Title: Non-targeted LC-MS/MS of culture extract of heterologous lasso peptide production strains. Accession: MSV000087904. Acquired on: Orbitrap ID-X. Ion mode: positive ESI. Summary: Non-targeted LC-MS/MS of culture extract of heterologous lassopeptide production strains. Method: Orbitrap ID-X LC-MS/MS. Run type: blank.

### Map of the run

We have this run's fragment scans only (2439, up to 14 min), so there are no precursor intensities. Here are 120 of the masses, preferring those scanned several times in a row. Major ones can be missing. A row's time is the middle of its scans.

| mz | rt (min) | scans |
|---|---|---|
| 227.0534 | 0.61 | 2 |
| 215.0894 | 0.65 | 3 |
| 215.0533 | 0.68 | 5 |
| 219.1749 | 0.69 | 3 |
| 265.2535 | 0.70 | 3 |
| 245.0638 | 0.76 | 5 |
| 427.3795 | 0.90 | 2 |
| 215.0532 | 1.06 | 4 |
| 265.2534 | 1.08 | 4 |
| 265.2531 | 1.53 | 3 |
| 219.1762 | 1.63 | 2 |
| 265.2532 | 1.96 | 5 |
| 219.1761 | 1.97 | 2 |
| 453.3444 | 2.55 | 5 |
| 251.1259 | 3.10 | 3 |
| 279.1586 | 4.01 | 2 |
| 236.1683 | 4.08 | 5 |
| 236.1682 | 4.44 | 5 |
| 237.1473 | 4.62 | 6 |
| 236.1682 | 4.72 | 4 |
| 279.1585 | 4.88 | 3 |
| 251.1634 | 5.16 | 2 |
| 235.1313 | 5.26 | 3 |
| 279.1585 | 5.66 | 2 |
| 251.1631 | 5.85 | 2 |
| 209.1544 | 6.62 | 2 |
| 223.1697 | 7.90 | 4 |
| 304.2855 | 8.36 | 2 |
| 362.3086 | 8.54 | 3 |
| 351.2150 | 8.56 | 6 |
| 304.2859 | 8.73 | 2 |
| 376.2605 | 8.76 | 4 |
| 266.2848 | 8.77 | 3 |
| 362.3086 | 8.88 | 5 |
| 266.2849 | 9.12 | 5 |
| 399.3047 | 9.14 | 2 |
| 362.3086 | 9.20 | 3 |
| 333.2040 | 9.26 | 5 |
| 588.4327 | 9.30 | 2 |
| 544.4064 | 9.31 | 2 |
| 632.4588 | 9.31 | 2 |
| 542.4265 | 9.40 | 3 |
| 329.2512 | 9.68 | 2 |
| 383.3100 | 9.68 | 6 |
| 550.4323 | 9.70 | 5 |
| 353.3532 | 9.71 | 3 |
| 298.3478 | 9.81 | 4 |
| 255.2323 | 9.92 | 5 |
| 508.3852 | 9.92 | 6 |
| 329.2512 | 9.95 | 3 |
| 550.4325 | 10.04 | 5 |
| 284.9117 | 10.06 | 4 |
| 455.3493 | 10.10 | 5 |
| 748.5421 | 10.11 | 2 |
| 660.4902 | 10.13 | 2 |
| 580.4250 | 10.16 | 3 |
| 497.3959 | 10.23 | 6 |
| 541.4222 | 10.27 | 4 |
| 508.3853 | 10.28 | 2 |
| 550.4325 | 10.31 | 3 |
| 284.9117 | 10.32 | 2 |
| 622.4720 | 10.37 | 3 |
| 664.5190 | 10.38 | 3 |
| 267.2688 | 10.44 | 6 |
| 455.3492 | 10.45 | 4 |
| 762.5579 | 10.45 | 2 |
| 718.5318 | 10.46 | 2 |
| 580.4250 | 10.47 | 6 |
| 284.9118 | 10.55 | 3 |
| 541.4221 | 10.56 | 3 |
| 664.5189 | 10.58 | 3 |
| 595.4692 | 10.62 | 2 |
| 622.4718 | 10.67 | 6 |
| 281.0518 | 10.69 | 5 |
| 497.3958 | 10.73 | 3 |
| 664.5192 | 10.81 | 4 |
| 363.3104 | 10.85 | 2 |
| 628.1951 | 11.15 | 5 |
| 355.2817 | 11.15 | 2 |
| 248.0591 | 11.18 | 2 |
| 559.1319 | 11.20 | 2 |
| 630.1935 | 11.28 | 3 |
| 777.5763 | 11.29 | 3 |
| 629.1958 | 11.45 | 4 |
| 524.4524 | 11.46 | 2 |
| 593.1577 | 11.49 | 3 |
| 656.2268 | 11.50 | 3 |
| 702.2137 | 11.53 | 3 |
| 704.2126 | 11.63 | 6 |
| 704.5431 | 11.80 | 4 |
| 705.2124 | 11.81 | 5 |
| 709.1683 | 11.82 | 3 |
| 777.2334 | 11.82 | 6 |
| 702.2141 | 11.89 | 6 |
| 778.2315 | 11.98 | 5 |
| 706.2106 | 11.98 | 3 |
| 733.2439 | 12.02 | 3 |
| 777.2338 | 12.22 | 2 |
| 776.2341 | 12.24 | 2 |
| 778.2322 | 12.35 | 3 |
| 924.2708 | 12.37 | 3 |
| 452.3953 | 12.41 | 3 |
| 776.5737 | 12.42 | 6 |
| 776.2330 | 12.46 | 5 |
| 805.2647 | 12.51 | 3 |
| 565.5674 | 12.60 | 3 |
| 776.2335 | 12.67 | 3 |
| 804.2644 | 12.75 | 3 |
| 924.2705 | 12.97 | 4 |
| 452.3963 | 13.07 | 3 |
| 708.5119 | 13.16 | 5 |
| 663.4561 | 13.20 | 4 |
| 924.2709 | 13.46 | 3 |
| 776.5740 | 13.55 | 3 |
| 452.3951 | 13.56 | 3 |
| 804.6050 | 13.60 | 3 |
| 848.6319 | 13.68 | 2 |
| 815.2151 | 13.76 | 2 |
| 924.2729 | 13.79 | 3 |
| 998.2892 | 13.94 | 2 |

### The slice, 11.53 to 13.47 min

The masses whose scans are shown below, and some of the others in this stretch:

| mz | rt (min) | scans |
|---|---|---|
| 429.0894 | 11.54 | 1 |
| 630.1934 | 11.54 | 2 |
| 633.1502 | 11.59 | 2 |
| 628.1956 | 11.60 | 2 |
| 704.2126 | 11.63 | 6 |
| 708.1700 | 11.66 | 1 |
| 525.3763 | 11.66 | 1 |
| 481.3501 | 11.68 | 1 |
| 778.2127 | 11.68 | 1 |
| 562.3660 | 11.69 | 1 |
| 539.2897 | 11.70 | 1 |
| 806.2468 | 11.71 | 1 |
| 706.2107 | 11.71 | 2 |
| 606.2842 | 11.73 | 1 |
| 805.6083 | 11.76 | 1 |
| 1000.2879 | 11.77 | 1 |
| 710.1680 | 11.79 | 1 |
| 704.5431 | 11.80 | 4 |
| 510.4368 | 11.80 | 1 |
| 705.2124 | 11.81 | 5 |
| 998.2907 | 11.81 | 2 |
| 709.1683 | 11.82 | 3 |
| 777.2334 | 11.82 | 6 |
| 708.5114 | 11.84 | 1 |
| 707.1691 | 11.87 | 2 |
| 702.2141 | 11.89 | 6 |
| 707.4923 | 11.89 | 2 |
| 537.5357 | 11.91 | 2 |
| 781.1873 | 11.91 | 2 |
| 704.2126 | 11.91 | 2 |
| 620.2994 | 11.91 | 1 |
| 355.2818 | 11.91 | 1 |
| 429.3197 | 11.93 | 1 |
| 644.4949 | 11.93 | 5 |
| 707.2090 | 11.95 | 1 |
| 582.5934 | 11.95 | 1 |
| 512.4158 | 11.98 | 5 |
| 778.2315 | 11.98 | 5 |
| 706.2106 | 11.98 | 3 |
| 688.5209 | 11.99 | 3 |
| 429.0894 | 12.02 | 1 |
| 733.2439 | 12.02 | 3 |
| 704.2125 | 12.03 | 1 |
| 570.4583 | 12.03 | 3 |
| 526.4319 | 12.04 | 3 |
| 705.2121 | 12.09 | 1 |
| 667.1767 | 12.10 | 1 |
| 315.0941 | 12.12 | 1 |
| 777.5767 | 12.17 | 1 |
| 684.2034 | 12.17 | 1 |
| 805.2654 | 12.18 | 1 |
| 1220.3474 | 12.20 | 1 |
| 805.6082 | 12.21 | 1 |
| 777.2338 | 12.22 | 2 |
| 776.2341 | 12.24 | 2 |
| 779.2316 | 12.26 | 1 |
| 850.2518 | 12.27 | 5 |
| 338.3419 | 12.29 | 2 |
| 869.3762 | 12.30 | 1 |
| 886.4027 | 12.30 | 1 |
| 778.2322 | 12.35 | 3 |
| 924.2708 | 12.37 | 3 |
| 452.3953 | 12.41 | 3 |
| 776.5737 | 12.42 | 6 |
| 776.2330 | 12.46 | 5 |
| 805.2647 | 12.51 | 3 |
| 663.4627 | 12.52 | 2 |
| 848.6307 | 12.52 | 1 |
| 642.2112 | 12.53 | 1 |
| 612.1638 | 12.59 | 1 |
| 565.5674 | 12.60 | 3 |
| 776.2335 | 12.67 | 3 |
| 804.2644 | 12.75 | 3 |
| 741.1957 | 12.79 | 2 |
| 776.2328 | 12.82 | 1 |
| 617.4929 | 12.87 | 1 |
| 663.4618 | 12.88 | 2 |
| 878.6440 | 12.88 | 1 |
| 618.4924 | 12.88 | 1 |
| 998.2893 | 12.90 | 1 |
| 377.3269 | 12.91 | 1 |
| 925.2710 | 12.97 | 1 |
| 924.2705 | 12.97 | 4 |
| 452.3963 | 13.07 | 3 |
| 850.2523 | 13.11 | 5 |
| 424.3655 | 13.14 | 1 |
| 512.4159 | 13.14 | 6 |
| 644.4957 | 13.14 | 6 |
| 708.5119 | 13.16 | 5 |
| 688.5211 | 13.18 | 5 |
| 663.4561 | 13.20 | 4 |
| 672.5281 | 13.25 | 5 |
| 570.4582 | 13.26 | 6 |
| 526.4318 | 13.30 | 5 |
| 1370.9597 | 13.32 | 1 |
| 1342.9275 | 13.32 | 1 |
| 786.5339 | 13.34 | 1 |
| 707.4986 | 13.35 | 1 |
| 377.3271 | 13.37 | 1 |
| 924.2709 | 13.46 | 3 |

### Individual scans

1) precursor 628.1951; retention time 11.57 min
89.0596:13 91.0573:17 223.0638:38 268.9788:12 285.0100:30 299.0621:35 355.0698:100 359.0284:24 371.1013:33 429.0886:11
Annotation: Likely siloxane background ion.

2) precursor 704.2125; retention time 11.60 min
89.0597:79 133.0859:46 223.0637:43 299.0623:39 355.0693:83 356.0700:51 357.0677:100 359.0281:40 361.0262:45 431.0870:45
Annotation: Small ions: 89.0597 C4H9O2+. Commonly read as 89.0597 (polyethylene glycol unit), though other structures fit.

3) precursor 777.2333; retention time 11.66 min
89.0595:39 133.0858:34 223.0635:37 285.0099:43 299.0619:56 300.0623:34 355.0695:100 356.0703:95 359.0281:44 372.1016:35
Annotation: Small ions: 89.0595 C4H9O2+. Commonly read as 89.0595 (polyethylene glycol unit), though other structures fit.

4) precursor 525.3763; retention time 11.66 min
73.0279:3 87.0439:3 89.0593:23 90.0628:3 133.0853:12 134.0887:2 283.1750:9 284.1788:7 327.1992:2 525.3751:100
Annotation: Small ions: 89.0593 C4H9O2+, 87.0439 C4H7O2+, 73.0279 C3H5O2+. Commonly read as 89.0593 (polyethylene glycol unit), though other structures fit.

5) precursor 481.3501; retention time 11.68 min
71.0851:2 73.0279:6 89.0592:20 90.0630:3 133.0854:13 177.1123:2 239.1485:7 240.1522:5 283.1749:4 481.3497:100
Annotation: Small ions: 89.0592 C4H9O2+, 73.0279 C3H5O2+, 71.0851 C5H11+. Commonly read as 89.0592 (polyethylene glycol unit), though other structures fit. Formula candidates: C23H49N2O8+ 0.12.

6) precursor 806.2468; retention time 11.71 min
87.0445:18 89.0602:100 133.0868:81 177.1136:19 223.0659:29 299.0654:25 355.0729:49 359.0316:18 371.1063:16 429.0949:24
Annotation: Small ions: 89.0602 C4H9O2+, 87.0445 C4H7O2+. Commonly read as 89.0602 (polyethylene glycol unit), though other structures fit.

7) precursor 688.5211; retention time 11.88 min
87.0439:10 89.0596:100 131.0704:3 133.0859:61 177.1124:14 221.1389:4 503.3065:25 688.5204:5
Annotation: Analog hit: Polidocanol | CCCCCCCCCCCCOCCOCCOCCOCCOCCOCCOCCOCCOCCO | [M+NH4]+ | delta +88.0524 | +C4H8O2. So [M+NH4]+ of C34H70O12. The formula is firmer than the structure.
Peaks:
  m/z 688.5204 C34H74NO12+ precursor
  m/z 503.3065 C22H47O12+
  m/z 221.1389 C10H21O5+
  m/z 177.1124 C8H17O4+
  m/z 131.0704 C6H11O3+
  m/z 89.0596 C4H9O2+
  m/z 87.0439 C4H7O2+

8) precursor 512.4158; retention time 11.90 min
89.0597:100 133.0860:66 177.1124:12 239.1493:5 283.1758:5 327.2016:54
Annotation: C26H58NO8+; most likely C26H54O8 as [M+NH4]+. No structure assigned.
Peaks:
  m/z 327.2016 C14H31O8+
  m/z 283.1758 C12H27O7+
  m/z 239.1493 C10H23O6+
  m/z 177.1124 C8H17O4+
  m/z 89.0597 C4H9O2+

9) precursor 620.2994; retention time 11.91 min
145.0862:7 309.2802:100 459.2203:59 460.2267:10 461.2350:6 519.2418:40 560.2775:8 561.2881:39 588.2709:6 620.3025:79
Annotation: Small ions: 145.0862 C7H13O3+.

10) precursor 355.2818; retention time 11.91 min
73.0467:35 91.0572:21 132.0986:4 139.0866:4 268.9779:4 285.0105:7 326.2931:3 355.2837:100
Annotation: Likely siloxane background ion.

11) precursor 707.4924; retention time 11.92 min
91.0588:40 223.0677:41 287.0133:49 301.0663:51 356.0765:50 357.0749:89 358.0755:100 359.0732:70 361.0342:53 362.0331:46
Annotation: Tentative composition C35H72NaO12+. Another ion of the same compound would help confirm this.

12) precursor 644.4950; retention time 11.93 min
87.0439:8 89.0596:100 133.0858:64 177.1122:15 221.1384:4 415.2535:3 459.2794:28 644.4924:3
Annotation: C32H70NO11+; most likely C32H66O11 as [M+NH4]+. No structure assigned.
Peaks:
  m/z 644.4924 C32H70NO11+ precursor
  m/z 459.2794 C20H43O11+
  m/z 177.1122 C8H17O4+
  m/z 89.0596 C4H9O2+
  m/z 87.0439 C4H7O2+
Structure candidates for C32H66O11 [M+NH4]+, most likely first:
  37% CCCCCCCCCCCCOCCOCCOCCOCCOCCOCCOCCOCCOCCOCCO
  6% CC(C)CC(C)CC(CC(C)C)OCCOCCOCCOCCOCCOCCOCCOCCOCCOCCO
  4% CCCCCCCCCCC(C)OCCOCCOCCOCCOCCOCCOCCOCCOCCOCCO (in silico)
  53% not listed

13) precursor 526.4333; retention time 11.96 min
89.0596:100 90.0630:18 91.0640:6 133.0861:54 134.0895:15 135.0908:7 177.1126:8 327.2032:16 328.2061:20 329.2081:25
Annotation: C27H60NO8+; most likely C27H56O8 as [M+NH4]+. No structure assigned.
Peaks:
  m/z 327.2032 C14H31O8+
Structure candidates for C27H56O8 [M+NH4]+, most likely first:
  18% CCCCCCCCCCCCCOCCOCCOCCOCCOCCOCCOCCO
  6% CCCCCCCCCCCC(C)OCCOCCOCCOCCOCCOCCOCCO (in silico)
  76% not listed

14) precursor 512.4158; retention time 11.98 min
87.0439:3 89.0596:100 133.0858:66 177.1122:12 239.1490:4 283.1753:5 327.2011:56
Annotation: C26H58NO8+; most likely C26H54O8 as [M+NH4]+. No structure assigned.
Peaks:
  m/z 327.2011 C14H31O8+
  m/z 283.1753 C12H27O7+
  m/z 239.1490 C10H23O6+
  m/z 177.1122 C8H17O4+
  m/z 89.0596 C4H9O2+

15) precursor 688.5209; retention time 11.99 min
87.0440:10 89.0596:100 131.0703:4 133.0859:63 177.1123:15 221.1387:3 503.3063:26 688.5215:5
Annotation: C34H74NO12+; most likely C34H70O12 as [M+NH4]+. No structure assigned.
Peaks:
  m/z 688.5215 C34H74NO12+ precursor
  m/z 503.3063 C22H47O12+
  m/z 177.1123 C8H17O4+
  m/z 89.0596 C4H9O2+
  m/z 87.0440 C4H7O2+
Structure candidates for C34H70O12 [M+NH4]+, most likely first:
  36% CCCCCCCCCCCCOCCOCCOCCOCCOCCOCCOCCOCCOCCOCCOCCO
  4% CCCCCCCCCCC(C)OCCOCCOCCOCCOCCOCCOCCOCCOCCOCCOCCO (in silico)
  60% not listed

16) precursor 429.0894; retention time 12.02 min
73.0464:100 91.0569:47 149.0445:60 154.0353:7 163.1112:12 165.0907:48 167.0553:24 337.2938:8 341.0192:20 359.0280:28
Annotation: Likely siloxane background ion.

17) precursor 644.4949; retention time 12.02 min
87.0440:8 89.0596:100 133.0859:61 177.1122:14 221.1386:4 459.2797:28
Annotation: C32H70NO11+; most likely C32H66O11 as [M+NH4]+. No structure assigned.
Peaks:
  m/z 459.2797 C20H43O11+
  m/z 177.1122 C8H17O4+
  m/z 89.0596 C4H9O2+
  m/z 87.0440 C4H7O2+
Structure candidates for C32H66O11 [M+NH4]+, most likely first:
  37% CCCCCCCCCCCCOCCOCCOCCOCCOCCOCCOCCOCCOCCOCCO
  6% CC(C)CC(C)CC(CC(C)C)OCCOCCOCCOCCOCCOCCOCCOCCOCCOCCO
  4% CCCCCCCCCCC(C)OCCOCCOCCOCCOCCOCCOCCOCCOCCOCCO (in silico)
  53% not listed

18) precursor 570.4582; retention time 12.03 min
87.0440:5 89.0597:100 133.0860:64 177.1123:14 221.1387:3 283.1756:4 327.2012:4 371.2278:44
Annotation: C29H64NO9+; most likely C29H60O9 as [M+NH4]+. No structure assigned.
Peaks:
  m/z 371.2278 C16H35O9+
  m/z 327.2012 C14H31O8+
  m/z 283.1756 C12H27O7+
  m/z 177.1123 C8H17O4+
  m/z 89.0597 C4H9O2+
  m/z 87.0440 C4H7O2+
Structure candidates for C29H60O9 [M+NH4]+, most likely first:
  26% CCCCCCCCCCCC(C)OCCOCCOCCOCCOCCOCCOCCOCCO
  14% CCCCCCCCCCCCCOCCOCCOCCOCCOCCOCCOCCOCCO
  4% CCCCCCCCCCC(CC)OCCOCCOCCOCCOCCOCCOCCOCCO (in silico)
  3% CCCCCCC(CCCCCC)OCCOCCOCCOCCOCCOCCOCCOCCO (in silico)
  53% not listed

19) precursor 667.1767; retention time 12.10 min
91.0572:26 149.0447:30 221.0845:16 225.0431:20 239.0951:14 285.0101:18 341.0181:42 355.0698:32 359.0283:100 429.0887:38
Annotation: Likely siloxane background ion.

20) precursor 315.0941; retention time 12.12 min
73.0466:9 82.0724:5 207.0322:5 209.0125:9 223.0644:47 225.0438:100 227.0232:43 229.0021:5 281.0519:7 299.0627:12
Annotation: Likely siloxane background ion.

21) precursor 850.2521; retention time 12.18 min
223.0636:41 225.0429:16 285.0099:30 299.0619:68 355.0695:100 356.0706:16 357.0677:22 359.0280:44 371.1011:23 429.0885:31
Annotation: Likely siloxane background ion.

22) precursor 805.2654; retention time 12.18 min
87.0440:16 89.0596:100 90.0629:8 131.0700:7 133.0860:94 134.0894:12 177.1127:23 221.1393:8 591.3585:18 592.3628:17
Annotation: Small ions: 89.0596 C4H9O2+, 87.0440 C4H7O2+. Commonly read as 89.0596 (polyethylene glycol unit), though other structures fit.

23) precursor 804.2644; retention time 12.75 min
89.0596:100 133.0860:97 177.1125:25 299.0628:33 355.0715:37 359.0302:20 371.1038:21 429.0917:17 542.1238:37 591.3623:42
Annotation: Small ions: 89.0596 C4H9O2+. Commonly read as 89.0596 (polyethylene glycol unit), though other structures fit.

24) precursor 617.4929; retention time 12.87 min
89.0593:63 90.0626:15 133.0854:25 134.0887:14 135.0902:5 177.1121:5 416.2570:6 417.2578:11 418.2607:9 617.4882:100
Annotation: Small ions: 89.0593 C4H9O2+. Commonly read as 89.0593 (polyethylene glycol unit), though other structures fit.

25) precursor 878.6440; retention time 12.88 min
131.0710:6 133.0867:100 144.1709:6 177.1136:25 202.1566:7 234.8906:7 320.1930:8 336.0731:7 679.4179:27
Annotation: Small ions: 131.0710 C6H11O3+.

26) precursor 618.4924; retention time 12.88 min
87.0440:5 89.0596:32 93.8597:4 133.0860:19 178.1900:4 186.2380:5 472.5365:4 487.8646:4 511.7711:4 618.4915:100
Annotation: Tentative composition C32H69NNaO8+. Another ion of the same compound would help confirm this.
Peaks:
  m/z 618.4915 C32H69NNaO8+ precursor
  m/z 87.0440 C4H7O2+

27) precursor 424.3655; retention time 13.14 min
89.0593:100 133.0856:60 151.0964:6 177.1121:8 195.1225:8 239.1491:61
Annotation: [M+NH4]+ of C22H46O6; probably Laureth-5, CCCCCCCCCCCCOCCOCCOCCOCCOCCO or a near isomer.
Peaks:
  m/z 239.1491 C10H23O6+
  m/z 195.1225 C8H19O5+
  m/z 151.0964 C6H15O4+
Structure candidates for C22H46O6 [M+NH4]+, most likely first:
  24% Laureth-5, CCCCCCCCCCCCOCCOCCOCCOCCOCCO
  17% CCCCCCCCCCC(C)OCCOCCOCCOCCOCCO
  9% CCCCCCCCCC(CC)OCCOCCOCCOCCOCCO
  4% CCCCCCCC(CCCC)OCCOCCOCCOCCOCCO
  46% not listed

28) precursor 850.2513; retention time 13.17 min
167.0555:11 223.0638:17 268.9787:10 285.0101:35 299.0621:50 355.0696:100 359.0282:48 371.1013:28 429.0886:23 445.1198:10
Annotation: Likely siloxane background ion.

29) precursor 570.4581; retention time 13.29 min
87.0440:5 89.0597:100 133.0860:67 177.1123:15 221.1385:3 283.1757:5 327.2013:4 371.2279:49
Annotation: C29H64NO9+; most likely C29H60O9 as [M+NH4]+. No structure assigned.
Peaks:
  m/z 371.2279 C16H35O9+
  m/z 327.2013 C14H31O8+
  m/z 283.1757 C12H27O7+
  m/z 177.1123 C8H17O4+
  m/z 89.0597 C4H9O2+
  m/z 87.0440 C4H7O2+
Structure candidates for C29H60O9 [M+NH4]+, most likely first:
  26% CCCCCCCCCCCC(C)OCCOCCOCCOCCOCCOCCOCCOCCO
  14% CCCCCCCCCCCCCOCCOCCOCCOCCOCCOCCOCCOCCO
  4% CCCCCCCCCCC(CC)OCCOCCOCCOCCOCCOCCOCCOCCO (in silico)
  3% CCCCCCC(CCCCCC)OCCOCCOCCOCCOCCOCCOCCOCCO (in silico)
  53% not listed

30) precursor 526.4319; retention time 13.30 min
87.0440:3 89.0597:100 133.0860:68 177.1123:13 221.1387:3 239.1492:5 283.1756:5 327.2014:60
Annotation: C27H60NO8+; most likely C27H56O8 as [M+NH4]+. No structure assigned. Likely class: Organooxygen compounds.
Peaks:
  m/z 327.2014 C14H31O8+
  m/z 283.1756 C12H27O7+
  m/z 239.1492 C10H23O6+
Structure candidates for C27H56O8 [M+NH4]+, most likely first:
  19% CCCCCCCCCCCCCOCCOCCOCCOCCOCCOCCOCCO
  10% CCCCCCCCCCCC(C)OCCOCCOCCOCCOCCOCCOCCO (in silico)
  71% not listed

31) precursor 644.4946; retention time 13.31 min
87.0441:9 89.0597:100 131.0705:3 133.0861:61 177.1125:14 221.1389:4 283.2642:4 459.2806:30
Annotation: C32H70NO11+; most likely C32H66O11 as [M+NH4]+. No structure assigned.
Peaks:
  m/z 459.2806 C20H43O11+
  m/z 283.2642 C18H35O2+
  m/z 177.1125 C8H17O4+
  m/z 89.0597 C4H9O2+
  m/z 87.0441 C4H7O2+
Structure candidates for C32H66O11 [M+NH4]+, most likely first:
  37% CCCCCCCCCCCCOCCOCCOCCOCCOCCOCCOCCOCCOCCOCCO
  6% CC(C)CC(C)CC(CC(C)C)OCCOCCOCCOCCOCCOCCOCCOCCOCCOCCO
  4% CCCCCCCCCCC(C)OCCOCCOCCOCCOCCOCCOCCOCCOCCOCCO (in silico)
  53% not listed

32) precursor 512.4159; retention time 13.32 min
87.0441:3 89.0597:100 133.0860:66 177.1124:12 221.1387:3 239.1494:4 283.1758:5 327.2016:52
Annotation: C26H58NO8+; most likely C26H54O8 as [M+NH4]+. No structure assigned. Likely class: Organooxygen compounds.
Peaks:
  m/z 327.2016 C14H31O8+
  m/z 283.1758 C12H27O7+
  m/z 239.1494 C10H23O6+
  m/z 177.1124 C8H17O4+
  m/z 89.0597 C4H9O2+

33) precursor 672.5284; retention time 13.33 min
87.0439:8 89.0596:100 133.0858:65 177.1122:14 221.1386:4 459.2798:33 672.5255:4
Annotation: C34H74NO11+; most likely C34H70O11 as [M+NH4]+. No structure assigned. Likely class: Organooxygen compounds.
Peaks:
  m/z 672.5255 C34H74NO11+ precursor
  m/z 459.2798 C20H43O11+
  m/z 177.1122 C8H17O4+
  m/z 89.0596 C4H9O2+
  m/z 87.0439 C4H7O2+
Structure candidates for C34H70O11 [M+NH4]+, most likely first:
  28% CCCCCCCCCCCCCCOCCOCCOCCOCCOCCOCCOCCOCCOCCOCCO
  5% CCCCCCCCCCCCC(C)OCCOCCOCCOCCOCCOCCOCCOCCOCCOCCO (in silico)
  67% not listed

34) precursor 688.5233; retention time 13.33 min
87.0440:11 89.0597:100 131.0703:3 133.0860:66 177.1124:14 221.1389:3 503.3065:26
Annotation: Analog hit: Polidocanol | CCCCCCCCCCCCOCCOCCOCCOCCOCCOCCOCCOCCOCCO | [M+NH4]+ | delta +88.0524 | +C4H8O2. So [M+NH4]+ of C34H70O12. The link is tentative.
Peaks:
  m/z 503.3065 C22H47O12+
  m/z 221.1389 C10H21O5+
  m/z 177.1124 C8H17O4+
  m/z 131.0703 C6H11O3+
  m/z 89.0597 C4H9O2+
  m/z 87.0440 C4H7O2+

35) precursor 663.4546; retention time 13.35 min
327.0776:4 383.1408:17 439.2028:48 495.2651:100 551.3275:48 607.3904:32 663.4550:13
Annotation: [M+H]+ of Tris(2,4-di-tert-butylphenyl)phosphate (C42H63O4P); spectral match. CC(C)(C)c1ccc(OP(=O)(Oc2ccc(C(C)(C)C)cc2C(C)(C)C)Oc2ccc(C(C)(C)C)cc2C(C)(C)C)c(C(C)(C)C)c1.
Peaks:
  m/z 663.4550 C42H64O4P+ precursor
  m/z 607.3904 C38H56O4P+ loss of C4H8
  m/z 551.3275 C34H48O4P+
  m/z 495.2651 C30H40O4P+
  m/z 439.2028 C26H32O4P+
  m/z 383.1408 C22H24O4P+

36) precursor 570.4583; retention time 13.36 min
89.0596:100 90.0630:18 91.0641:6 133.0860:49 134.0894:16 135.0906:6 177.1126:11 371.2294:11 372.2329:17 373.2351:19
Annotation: C29H64NO9+; most likely C29H60O9 as [M+NH4]+. No structure assigned.
Peaks:
  m/z 371.2294 C16H35O9+
  m/z 177.1126 C8H17O4+
  m/z 89.0596 C4H9O2+
Structure candidates for C29H60O9 [M+NH4]+, most likely first:
  26% CCCCCCCCCCCC(C)OCCOCCOCCOCCOCCOCCOCCOCCO
  14% CCCCCCCCCCCCCOCCOCCOCCOCCOCCOCCOCCOCCO
  4% CCCCCCCCCCC(CC)OCCOCCOCCOCCOCCOCCOCCOCCO (in silico)
  3% CCCCCCC(CCCCCC)OCCOCCOCCOCCOCCOCCOCCOCCO (in silico)
  53% not listed

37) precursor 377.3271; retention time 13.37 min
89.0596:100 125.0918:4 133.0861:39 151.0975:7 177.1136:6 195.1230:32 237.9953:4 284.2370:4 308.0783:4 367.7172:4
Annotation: C21H45O5+; most likely C21H44O5 as [M+H]+. No structure assigned.
Peaks:
  m/z 195.1230 C8H19O5+
Structure candidates for C21H44O5 [M+H]+, most likely first:
  28% 2-[2-[2-(2-tridecoxyethoxy)ethoxy]ethoxy]ethanol, CCCCCCCCCCCCCOCCOCCOCCOCCO
  3% 2-[2-[2-[2-(11-methyldodecoxy)ethoxy]ethoxy]ethoxy]ethanol, CC(C)CCCCCCCCCCOCCOCCOCCOCCO
  69% not listed

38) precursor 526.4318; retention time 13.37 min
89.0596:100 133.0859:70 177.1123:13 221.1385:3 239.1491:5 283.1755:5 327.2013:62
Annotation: C27H60NO8+; most likely C27H56O8 as [M+NH4]+. No structure assigned. Likely class: Organooxygen compounds.
Peaks:
  m/z 327.2013 C14H31O8+
  m/z 283.1755 C12H27O7+
  m/z 239.1491 C10H23O6+
Structure candidates for C27H56O8 [M+NH4]+, most likely first:
  19% CCCCCCCCCCCCCOCCOCCOCCOCCOCCOCCOCCO
  10% CCCCCCCCCCCC(C)OCCOCCOCCOCCOCCOCCOCCO (in silico)
  71% not listed

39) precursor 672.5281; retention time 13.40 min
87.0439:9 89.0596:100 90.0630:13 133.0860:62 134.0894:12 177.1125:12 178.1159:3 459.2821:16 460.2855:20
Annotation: C34H74NO11+; most likely C34H70O11 as [M+NH4]+. No structure assigned. Likely class: Organooxygen compounds.
Peaks:
  m/z 459.2821 C20H43O11+
  m/z 177.1125 C8H17O4+
  m/z 89.0596 C4H9O2+
  m/z 87.0439 C4H7O2+
Structure candidates for C34H70O11 [M+NH4]+, most likely first:
  28% CCCCCCCCCCCCCCOCCOCCOCCOCCOCCOCCOCCOCCOCCOCCO
  5% CCCCCCCCCCCCC(C)OCCOCCOCCOCCOCCOCCOCCOCCOCCOCCO (in silico)
  67% not listed

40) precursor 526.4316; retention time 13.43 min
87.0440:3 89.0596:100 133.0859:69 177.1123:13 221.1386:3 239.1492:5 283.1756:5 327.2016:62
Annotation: C27H60NO8+; most likely C27H56O8 as [M+NH4]+. No structure assigned.
Peaks:
  m/z 327.2016 C14H31O8+
  m/z 283.1756 C12H27O7+
  m/z 239.1492 C10H23O6+
Structure candidates for C27H56O8 [M+NH4]+, most likely first:
  19% CCCCCCCCCCCCCOCCOCCOCCOCCOCCOCCOCCO
  10% CCCCCCCCCCCC(C)OCCOCCOCCOCCOCCOCCOCCO (in silico)
  71% not listed

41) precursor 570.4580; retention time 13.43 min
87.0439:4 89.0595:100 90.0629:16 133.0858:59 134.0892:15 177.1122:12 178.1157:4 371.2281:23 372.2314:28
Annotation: C29H64NO9+; most likely C29H60O9 as [M+NH4]+. No structure assigned.
Peaks:
  m/z 371.2281 C16H35O9+
  m/z 177.1122 C8H17O4+
  m/z 89.0595 C4H9O2+
  m/z 87.0439 C4H7O2+
Structure candidates for C29H60O9 [M+NH4]+, most likely first:
  26% CCCCCCCCCCCC(C)OCCOCCOCCOCCOCCOCCOCCOCCO
  14% CCCCCCCCCCCCCOCCOCCOCCOCCOCCOCCOCCOCCO
  4% CCCCCCCCCCC(CC)OCCOCCOCCOCCOCCOCCOCCOCCO (in silico)
  3% CCCCCCC(CCCCCC)OCCOCCOCCOCCOCCOCCOCCOCCO (in silico)
  53% not listed

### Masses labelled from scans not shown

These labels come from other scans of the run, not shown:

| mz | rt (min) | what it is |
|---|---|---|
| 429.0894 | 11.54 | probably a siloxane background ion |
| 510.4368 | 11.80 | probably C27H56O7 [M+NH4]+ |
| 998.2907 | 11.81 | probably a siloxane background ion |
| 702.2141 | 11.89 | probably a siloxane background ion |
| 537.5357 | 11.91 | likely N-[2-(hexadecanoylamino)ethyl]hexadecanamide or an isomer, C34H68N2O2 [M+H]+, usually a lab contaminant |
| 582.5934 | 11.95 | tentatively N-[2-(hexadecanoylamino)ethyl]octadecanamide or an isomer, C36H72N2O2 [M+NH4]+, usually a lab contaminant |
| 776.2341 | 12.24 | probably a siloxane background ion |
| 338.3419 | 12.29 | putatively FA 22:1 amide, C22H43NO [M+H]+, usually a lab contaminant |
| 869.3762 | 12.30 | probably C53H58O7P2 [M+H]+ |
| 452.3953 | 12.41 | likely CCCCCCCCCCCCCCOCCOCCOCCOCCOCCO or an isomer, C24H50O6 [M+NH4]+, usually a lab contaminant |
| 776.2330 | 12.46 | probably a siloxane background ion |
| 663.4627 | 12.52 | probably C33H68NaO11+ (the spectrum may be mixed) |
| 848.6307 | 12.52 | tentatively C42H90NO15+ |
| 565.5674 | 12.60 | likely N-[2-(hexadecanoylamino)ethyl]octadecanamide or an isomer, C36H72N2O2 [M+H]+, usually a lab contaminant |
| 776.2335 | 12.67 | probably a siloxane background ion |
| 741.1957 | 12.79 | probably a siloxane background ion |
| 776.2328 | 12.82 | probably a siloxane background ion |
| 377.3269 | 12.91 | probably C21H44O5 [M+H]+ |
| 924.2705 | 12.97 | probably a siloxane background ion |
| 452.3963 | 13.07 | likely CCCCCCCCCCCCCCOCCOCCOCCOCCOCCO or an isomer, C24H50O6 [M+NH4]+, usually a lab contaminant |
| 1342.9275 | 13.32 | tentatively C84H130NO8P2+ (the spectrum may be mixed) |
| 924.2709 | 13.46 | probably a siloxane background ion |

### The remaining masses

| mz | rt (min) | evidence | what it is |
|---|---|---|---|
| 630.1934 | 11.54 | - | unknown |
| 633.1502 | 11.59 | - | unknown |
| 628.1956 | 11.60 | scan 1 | probably a siloxane background ion |
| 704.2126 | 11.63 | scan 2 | unknown |
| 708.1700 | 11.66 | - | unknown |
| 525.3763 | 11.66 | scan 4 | unknown |
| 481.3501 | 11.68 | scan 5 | unknown |
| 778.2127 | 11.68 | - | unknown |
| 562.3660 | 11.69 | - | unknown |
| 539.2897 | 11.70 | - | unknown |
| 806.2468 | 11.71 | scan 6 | unknown |
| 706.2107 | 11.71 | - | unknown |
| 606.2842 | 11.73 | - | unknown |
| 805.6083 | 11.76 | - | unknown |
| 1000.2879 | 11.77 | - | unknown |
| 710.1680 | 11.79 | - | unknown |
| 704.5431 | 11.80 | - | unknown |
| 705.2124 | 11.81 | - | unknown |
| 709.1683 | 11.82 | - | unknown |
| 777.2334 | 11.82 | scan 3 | unknown |
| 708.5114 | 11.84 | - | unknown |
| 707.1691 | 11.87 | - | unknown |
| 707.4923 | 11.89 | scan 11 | tentatively C35H72NaO12+ |
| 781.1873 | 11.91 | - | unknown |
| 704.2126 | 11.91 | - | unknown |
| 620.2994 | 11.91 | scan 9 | unknown |
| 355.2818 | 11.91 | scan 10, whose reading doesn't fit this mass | unknown |
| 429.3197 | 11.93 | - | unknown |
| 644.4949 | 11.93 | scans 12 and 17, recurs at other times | probably C32H66O11 [M+NH4]+ (perhaps background, or a peak's tail) |
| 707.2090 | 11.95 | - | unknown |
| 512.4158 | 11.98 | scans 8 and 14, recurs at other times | probably C26H54O8 [M+NH4]+ (perhaps background, or a peak's tail) |
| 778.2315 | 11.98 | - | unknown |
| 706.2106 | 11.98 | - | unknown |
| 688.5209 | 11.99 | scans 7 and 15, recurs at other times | probably C34H70O12 [M+NH4]+ (perhaps background, or a peak's tail) |
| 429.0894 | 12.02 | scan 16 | probably a siloxane background ion |
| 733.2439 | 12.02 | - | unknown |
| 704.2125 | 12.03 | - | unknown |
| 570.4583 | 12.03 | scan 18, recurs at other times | probably C29H60O9 [M+NH4]+ (perhaps background, or a peak's tail) |
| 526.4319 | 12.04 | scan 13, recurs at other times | probably C27H56O8 [M+NH4]+ (perhaps background, or a peak's tail) |
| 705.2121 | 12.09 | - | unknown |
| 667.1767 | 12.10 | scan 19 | probably a siloxane background ion |
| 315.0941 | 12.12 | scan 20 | probably a siloxane background ion |
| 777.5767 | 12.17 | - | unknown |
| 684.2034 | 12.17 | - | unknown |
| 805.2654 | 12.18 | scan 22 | unknown |
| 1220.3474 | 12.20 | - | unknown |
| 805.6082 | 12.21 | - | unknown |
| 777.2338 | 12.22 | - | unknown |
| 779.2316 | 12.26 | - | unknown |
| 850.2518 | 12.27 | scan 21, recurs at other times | probably a siloxane background ion (perhaps background, or a peak's tail) |
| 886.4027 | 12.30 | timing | probably [M+NH4]+ of the molecule that gives 869.3762 (C53H58O7P2) |
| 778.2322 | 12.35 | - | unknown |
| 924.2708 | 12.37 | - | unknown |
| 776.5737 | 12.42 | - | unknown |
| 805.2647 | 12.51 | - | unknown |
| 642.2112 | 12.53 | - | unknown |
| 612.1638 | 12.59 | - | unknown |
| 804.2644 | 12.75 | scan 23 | unknown |
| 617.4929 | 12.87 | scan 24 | unknown |
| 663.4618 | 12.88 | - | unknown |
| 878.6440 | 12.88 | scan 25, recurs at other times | unknown (perhaps background, or a peak's tail) |
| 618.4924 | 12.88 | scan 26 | tentatively C32H69NNaO8+ |
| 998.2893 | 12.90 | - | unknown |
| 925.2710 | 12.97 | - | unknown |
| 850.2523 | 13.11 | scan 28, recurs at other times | probably a siloxane background ion (perhaps background, or a peak's tail) |
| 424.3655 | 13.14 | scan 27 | likely Laureth-5 or an isomer, C22H46O6 [M+NH4]+, usually a lab contaminant |
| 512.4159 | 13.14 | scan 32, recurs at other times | probably C26H54O8 [M+NH4]+ (perhaps background, or a peak's tail) |
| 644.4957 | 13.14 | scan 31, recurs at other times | probably C32H66O11 [M+NH4]+ (perhaps background, or a peak's tail) |
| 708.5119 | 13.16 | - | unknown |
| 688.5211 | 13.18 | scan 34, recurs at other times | probably C34H70O12 [M+NH4]+ (perhaps background, or a peak's tail) |
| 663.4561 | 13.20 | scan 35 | putatively Tris(2,4-di-tert-butylphenyl)phosphate, C42H63O4P [M+H]+, usually a lab contaminant |
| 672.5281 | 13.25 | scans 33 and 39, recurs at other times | probably C34H70O11 [M+NH4]+ (perhaps background, or a peak's tail) |
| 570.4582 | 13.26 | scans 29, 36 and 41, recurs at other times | probably C29H60O9 [M+NH4]+ (perhaps background, or a peak's tail) |
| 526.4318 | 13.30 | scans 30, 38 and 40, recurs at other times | probably C27H56O8 [M+NH4]+ (perhaps background, or a peak's tail) |
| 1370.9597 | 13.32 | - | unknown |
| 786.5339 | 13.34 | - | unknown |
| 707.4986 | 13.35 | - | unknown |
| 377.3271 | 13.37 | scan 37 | probably C21H44O5 [M+H]+ |

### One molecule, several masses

- At 12.30 min, 2 masses probably come from one molecule, C53H58O7P2: 869.3762 [M+H]+ and 886.4027 [M+NH4]+.